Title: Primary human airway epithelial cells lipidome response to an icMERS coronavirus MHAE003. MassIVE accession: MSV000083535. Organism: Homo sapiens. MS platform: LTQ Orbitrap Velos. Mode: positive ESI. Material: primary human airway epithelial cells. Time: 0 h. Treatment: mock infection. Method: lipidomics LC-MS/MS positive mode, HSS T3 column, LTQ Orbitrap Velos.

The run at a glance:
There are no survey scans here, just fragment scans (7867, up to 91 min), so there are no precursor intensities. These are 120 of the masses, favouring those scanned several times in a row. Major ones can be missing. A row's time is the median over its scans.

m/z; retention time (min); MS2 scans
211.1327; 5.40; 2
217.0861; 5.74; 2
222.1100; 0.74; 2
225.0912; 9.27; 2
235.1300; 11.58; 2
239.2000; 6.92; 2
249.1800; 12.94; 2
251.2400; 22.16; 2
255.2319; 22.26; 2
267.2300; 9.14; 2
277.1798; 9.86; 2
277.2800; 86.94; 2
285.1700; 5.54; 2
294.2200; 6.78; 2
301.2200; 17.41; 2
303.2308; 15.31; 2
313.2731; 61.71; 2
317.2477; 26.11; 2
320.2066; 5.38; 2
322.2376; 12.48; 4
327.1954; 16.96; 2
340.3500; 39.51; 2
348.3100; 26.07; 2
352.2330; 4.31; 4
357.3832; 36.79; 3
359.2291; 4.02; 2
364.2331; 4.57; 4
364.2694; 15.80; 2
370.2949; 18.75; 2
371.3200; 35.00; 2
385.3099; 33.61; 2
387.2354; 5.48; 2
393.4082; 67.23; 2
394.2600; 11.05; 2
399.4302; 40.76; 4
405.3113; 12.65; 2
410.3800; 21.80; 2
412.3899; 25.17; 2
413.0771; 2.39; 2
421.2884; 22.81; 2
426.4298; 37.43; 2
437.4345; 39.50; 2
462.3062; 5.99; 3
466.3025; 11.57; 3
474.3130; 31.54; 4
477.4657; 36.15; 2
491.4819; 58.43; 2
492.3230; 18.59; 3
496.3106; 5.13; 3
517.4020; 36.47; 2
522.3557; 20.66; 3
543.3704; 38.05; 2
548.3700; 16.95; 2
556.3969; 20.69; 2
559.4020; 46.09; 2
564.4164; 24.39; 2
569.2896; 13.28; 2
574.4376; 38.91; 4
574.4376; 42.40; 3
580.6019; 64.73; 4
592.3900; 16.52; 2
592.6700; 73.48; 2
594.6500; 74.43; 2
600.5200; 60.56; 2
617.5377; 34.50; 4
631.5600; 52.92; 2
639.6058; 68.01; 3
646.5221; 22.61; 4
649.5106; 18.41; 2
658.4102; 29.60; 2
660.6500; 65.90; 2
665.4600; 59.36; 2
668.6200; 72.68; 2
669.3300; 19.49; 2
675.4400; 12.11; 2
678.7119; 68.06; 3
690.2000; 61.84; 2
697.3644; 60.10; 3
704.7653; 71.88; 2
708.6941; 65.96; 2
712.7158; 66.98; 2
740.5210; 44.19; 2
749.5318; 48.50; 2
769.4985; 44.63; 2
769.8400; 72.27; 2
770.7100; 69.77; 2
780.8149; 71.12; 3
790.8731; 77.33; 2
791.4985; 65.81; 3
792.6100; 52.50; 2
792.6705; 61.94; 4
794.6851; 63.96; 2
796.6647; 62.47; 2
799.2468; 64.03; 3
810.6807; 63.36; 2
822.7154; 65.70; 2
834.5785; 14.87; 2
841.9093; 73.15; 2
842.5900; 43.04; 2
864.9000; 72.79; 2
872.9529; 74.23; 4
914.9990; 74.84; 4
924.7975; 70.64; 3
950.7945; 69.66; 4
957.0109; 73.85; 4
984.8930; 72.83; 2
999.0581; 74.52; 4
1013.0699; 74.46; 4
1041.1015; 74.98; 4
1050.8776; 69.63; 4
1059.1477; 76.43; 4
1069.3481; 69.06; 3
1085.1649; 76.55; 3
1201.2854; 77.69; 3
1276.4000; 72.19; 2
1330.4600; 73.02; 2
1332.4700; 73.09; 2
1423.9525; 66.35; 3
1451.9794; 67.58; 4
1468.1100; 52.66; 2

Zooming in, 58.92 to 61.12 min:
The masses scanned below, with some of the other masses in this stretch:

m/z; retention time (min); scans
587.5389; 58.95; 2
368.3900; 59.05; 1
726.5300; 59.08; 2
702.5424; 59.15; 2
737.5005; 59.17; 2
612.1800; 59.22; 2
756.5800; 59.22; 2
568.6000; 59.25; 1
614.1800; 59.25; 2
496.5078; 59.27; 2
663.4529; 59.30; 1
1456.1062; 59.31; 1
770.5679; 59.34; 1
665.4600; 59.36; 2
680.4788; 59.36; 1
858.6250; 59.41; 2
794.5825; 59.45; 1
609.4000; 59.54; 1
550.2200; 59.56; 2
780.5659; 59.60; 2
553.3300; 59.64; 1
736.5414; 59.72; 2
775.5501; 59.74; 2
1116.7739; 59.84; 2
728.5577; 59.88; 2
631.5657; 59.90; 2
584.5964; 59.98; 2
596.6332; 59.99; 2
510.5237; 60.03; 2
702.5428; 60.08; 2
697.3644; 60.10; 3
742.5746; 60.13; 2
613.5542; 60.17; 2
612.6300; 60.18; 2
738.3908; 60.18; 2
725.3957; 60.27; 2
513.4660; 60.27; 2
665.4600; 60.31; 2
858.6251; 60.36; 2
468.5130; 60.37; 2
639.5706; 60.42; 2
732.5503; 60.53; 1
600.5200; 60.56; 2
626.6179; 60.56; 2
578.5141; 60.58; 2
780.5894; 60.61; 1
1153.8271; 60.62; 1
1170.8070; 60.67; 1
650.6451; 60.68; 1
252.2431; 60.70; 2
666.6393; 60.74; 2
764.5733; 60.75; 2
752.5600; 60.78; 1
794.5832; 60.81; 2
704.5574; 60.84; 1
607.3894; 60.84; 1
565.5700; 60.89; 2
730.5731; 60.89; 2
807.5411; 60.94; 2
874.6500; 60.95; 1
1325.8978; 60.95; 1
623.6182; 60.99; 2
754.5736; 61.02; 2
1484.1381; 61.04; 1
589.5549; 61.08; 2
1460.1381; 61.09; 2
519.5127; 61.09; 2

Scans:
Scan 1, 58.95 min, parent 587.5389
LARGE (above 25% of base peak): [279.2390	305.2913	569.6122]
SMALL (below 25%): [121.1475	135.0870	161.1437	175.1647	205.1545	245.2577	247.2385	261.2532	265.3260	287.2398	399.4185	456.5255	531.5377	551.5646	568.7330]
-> Ion formula probably C39H71O3+. This scan alone may not settle the call. Much of the strong signal is not assigned to this ion.

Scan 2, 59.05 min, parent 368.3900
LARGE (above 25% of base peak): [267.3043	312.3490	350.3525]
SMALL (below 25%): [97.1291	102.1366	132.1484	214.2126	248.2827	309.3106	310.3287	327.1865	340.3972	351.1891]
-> Losses from the precursor: CO to 340.3972. Low-mass fragments fit 132.1484 C6H18N3+.

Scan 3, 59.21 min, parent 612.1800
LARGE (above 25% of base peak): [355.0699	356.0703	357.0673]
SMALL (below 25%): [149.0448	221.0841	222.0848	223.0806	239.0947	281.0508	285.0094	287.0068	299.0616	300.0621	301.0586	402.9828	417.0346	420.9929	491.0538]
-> Reads as siloxane background ion. This scan alone may not settle the call. Estimated probability 0.93.

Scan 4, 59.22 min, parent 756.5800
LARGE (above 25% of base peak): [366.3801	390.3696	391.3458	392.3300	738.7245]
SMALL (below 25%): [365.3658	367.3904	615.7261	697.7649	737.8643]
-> Ion formula probably C43H81NO7P+. The selected precursor is its M+2 isotope peak. Estimated probability 0.62.

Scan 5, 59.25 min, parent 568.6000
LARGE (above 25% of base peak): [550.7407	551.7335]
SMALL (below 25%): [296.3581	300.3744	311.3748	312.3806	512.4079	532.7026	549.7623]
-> Ion formula probably C37H78NO2+. This scan alone may not settle the call.

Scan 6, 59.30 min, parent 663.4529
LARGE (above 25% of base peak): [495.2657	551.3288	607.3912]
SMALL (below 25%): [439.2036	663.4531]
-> Likely Tris(2,4-di-tert-butylphenyl)phosphate, CC(C)(C)c1ccc(OP(=O)(Oc2ccc(C(C)(C)C)cc2C(C)(C)C)Oc2ccc(C(C)(C)C)cc2C(C)(C)C)c(C(C)(C)C)c1 (C42H63O4P, [M+H]+). Estimated probability 0.80. Class: Organic phosphoric acids and derivatives.
Peaks: m/z 439.2036 C26H32O4P+; m/z 495.2657 C30H40O4P+; m/z 551.3288 C34H48O4P+; m/z 607.3912 C38H56O4P+ loss of C4H8; m/z 663.4531 C42H64O4P+ precursor
Candidates for C42H63O4P [M+H]+, with the chance of each: Tris(2,4-di-tert-butylphenyl)phosphate, CC(C)(C)c1ccc(OP(=O)(Oc2ccc(C(C)(C)C)cc2C(C)(C)C)Oc2ccc(C(C)(C)C)cc2C(C)(C)C)c(C(C)(C)C)c1: 0.80; tris(3,5-ditert-butylphenyl) phosphate, CC(C)(C)c1cc(OP(=O)(Oc2cc(C(C)(C)C)cc(C(C)(C)C)c2)Oc2cc(C(C)(C)C)cc(C(C)(C)C)c2)cc(C(C)(C)C)c1: 0.04; something else: 0.16

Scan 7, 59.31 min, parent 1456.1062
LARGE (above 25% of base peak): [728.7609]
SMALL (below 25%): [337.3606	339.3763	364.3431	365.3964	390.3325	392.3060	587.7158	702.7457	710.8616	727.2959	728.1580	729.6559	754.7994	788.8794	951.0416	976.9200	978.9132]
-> Ion formula probably C82H157N2O14P2+. This ion alone may not settle the call. Much of the strong signal is not assigned to this ion.

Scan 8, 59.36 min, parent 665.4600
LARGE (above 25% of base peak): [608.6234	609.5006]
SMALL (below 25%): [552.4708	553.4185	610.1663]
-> Composition C42H64O4P+; not identified further. The selected precursor is its M+2 isotope peak.

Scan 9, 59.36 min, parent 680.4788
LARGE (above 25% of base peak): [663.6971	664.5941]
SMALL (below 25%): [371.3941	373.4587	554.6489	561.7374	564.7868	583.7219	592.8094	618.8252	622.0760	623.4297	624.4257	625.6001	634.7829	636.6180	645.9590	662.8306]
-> Ion formula probably C42H67NO4P+. This ion alone may not settle the call. Much of the strong signal is not assigned to this ion.

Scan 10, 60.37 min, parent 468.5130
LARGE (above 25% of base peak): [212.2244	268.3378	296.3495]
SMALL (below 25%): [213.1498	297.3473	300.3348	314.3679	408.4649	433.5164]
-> Ion formula probably C31H66NO+.

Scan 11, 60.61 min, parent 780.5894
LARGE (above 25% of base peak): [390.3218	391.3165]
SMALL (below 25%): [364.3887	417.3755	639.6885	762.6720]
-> Ion formula probably C45H83NO7P+.

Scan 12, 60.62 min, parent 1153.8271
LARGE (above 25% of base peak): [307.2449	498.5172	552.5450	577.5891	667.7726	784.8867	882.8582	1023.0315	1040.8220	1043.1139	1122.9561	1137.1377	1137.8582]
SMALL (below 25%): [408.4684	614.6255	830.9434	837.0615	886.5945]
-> Ion formula probably C60H117N2O18+. Much of the strong signal is not assigned to this ion.

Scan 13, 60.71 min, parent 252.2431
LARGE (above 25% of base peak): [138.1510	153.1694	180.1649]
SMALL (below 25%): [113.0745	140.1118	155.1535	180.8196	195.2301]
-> Composition C15H30N3+; not identified further. This scan alone may not settle the call. Much of the strong signal is not assigned to this ion.

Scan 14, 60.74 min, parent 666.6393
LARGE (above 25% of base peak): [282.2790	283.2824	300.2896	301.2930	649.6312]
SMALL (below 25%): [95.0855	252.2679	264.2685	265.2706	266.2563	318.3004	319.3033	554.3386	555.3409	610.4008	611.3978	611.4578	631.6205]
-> Composition C42H84NO4+; not identified further.

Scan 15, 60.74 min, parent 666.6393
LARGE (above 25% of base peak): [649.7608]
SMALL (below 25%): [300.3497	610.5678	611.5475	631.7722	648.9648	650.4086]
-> Composition C42H84NO4+; not identified further. This scan alone may not settle the call. Much of the strong signal is not assigned to this ion.

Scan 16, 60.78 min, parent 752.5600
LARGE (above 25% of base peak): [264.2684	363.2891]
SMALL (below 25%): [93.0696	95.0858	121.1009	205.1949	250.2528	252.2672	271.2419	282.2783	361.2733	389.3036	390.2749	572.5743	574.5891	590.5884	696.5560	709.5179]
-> Ion formula probably C43H79NO7P+. Estimated probability 0.51.
Peaks: m/z 93.0696 C7H9+; m/z 95.0858 C7H11+; m/z 121.1009 C9H13+; m/z 250.2528 C17H32N+; m/z 252.2672 C17H34N+; m/z 264.2684 C18H34N+; m/z 271.2419 C20H31+; m/z 282.2783 C18H36NO+; m/z 361.2733 C23H37O3+; m/z 363.2891 C23H39O3+; m/z 389.3036 C25H41O3+; m/z 390.2749 C20H41NO4P+; m/z 572.5743 C39H74NO+; m/z 574.5891 C39H76NO+; m/z 590.5884 C39H76NO2+; m/z 709.5179 C41H74O7P+ loss of C2H5N

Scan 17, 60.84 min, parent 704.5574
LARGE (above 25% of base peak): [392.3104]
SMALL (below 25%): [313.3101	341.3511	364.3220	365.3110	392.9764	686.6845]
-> Composition C39H79NO7P+; not identified further. This scan alone may not settle the call.

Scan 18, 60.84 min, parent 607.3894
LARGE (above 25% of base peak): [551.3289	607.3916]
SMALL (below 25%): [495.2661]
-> Ion formula probably C38H56O4P+. Estimated probability 0.52.
Peaks: m/z 495.2661 C30H40O4P+; m/z 551.3289 C34H48O4P+ loss of C4H8; m/z 607.3916 C38H56O4P+ precursor

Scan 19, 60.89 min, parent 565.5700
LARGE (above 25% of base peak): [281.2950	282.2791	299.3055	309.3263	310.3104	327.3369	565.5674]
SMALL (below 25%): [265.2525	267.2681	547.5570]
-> [M+H]+ of C36H72N2O2; probably N-[2-(hexadecanoylamino)ethyl]octadecanamide, CCCCCCCCCCCCCCCCCC(=O)NCCNC(=O)CCCCCCCCCCCCCCC or a near isomer. Estimated probability 0.72.
Peaks: m/z 265.2525 C18H33O+; m/z 267.2681 C18H35O+; m/z 281.2950 C18H37N2+; m/z 282.2791 C18H36NO+; m/z 299.3055 C18H39N2O+; m/z 309.3263 C20H41N2+; m/z 310.3104 C20H40NO+; m/z 327.3369 C20H43N2O+; m/z 547.5570 C36H71N2O+ loss of H2O; m/z 565.5674 C36H73N2O2+ precursor

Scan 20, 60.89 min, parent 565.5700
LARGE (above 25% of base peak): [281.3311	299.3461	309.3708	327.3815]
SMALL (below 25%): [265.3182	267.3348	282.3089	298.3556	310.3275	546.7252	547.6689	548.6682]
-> Composition C36H73N2O2+; not identified further. This scan alone may not settle the call. Much of the strong signal is not assigned to this ion.

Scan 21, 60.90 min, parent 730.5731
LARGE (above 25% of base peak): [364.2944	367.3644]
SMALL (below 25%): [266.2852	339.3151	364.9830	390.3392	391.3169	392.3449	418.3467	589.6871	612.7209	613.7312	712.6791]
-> Composition C41H81NO7P+; not identified further. This scan alone may not settle the call.

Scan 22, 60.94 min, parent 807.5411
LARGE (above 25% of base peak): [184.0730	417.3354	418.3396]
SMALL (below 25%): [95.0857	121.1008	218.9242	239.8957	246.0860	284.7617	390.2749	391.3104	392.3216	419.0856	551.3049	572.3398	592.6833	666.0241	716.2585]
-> Low-mass fragments fit 121.1008 C9H13+, 95.0857 C7H11+.

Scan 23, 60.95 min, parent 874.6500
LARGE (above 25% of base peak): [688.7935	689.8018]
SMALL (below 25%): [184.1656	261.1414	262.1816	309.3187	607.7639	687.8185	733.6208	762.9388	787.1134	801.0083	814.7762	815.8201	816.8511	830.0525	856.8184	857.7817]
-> Ion formula probably C48H93NO10P+. This scan alone may not settle the call. Much of the strong signal is not assigned to this ion.

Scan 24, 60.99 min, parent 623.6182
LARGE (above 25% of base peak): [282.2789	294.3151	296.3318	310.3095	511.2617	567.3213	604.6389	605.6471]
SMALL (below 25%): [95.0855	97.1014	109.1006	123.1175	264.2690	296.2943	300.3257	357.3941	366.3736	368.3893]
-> Low-mass fragments fit 123.1175 C9H15+, 109.1006 C8H13+, 97.1014 C7H13+, 95.0855 C7H11+.

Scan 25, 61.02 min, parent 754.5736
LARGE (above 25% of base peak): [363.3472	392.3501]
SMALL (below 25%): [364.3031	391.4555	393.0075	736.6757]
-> Composition C43H81NO7P+; not identified further. This scan alone may not settle the call. Estimated probability 0.97.
Peaks: m/z 392.3501 C25H46NO2+

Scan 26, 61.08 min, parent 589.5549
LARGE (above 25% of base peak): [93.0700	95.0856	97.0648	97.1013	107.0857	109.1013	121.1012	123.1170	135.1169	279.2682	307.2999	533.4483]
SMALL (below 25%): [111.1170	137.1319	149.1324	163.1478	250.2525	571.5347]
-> Ion C39H73O3+, likely [M+H]+ of C39H72O3; structure open. Estimated probability 0.88.
Peaks: m/z 93.0700 C7H9+; m/z 95.0856 C7H11+; m/z 97.0648 C6H9O+; m/z 97.1013 C7H13+; m/z 107.0857 C8H11+; m/z 109.1013 C8H13+; m/z 111.1170 C8H15+; m/z 121.1012 C9H13+; m/z 123.1170 C9H15+; m/z 135.1169 C10H15+; m/z 137.1319 C10H17+; m/z 149.1324 C11H17+; m/z 163.1478 C12H19+; m/z 279.2682 C19H35O+; m/z 307.2999 C21H39O+

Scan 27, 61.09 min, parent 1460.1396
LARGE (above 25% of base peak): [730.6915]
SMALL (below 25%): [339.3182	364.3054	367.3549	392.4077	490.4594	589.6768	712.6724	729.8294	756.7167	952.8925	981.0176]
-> Composition C82H161N2O14P2+; not identified further. This ion alone may not settle the call. Much of the strong signal is not assigned to this ion.

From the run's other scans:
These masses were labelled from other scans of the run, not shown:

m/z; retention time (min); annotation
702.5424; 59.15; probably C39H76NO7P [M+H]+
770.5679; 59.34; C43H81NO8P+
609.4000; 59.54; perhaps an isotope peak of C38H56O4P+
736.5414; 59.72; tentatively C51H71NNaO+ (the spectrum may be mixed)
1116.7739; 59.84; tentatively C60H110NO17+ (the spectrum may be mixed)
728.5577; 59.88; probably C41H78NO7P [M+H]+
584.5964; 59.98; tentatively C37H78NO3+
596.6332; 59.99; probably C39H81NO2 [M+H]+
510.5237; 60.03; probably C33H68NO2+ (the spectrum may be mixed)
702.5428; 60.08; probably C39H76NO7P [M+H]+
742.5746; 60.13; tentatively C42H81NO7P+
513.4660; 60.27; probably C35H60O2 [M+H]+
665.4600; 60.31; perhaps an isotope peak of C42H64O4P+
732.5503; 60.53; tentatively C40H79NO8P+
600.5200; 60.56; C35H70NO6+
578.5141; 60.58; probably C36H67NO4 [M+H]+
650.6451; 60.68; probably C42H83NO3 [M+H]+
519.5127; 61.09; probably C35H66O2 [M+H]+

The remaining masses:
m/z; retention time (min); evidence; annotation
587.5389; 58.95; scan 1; tentatively C39H71O3+ (the spectrum may be mixed)
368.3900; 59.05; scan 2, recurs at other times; unlabelled (perhaps background, or a peak's tail)
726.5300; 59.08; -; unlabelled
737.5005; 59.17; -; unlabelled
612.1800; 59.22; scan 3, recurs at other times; probably a siloxane background ion (perhaps background, or a peak's tail)
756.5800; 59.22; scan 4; perhaps an isotope peak of C43H81NO7P+
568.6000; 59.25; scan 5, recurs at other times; tentatively C37H78NO2+ (perhaps background, or a peak's tail)
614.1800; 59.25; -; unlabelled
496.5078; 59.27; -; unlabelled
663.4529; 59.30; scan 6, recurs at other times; likely Tris(2,4-di-tert-butylphenyl)phosphate, C42H63O4P [M+H]+, usually a lab contaminant (perhaps background, or a peak's tail)
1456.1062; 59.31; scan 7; tentatively C82H157N2O14P2+ (the spectrum may be mixed)
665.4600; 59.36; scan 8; perhaps an isotope peak of C42H64O4P+
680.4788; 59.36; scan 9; tentatively C42H67NO4P+ (the spectrum may be mixed)
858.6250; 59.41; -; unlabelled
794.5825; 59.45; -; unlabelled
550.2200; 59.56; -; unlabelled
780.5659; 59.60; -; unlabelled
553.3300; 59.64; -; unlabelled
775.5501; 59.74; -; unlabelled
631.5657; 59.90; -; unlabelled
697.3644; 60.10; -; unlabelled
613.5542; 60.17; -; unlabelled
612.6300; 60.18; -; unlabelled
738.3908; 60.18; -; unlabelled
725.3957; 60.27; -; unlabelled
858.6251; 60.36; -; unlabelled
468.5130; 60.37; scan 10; tentatively C31H66NO+
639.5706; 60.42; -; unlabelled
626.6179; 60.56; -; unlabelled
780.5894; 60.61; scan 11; tentatively C45H83NO7P+
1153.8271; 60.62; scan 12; tentatively C60H117N2O18+ (the spectrum may be mixed)
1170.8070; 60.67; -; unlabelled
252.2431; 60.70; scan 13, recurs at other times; probably C15H30N3+ (the spectrum may be mixed) (perhaps background, or a peak's tail)
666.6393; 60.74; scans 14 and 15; probably C42H84NO4+
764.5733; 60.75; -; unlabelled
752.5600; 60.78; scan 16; tentatively C43H79NO7P+
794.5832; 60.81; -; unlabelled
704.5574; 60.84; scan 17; probably C39H79NO7P+
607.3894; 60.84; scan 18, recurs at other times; tentatively C38H56O4P+ (perhaps background, or a peak's tail)
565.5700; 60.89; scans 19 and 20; likely N-[2-(hexadecanoylamino)ethyl]octadecanamide or an isomer, C36H72N2O2 [M+H]+, usually a lab contaminant
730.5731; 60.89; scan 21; probably C41H81NO7P+
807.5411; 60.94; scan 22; unlabelled
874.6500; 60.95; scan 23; tentatively C48H93NO10P+ (the spectrum may be mixed)
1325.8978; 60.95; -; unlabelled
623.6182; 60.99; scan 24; unlabelled
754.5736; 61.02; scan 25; probably C43H81NO7P+
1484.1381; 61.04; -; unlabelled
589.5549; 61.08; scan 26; probably C39H72O3 [M+H]+
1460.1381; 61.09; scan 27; probably C82H161N2O14P2+ (the spectrum may be mixed)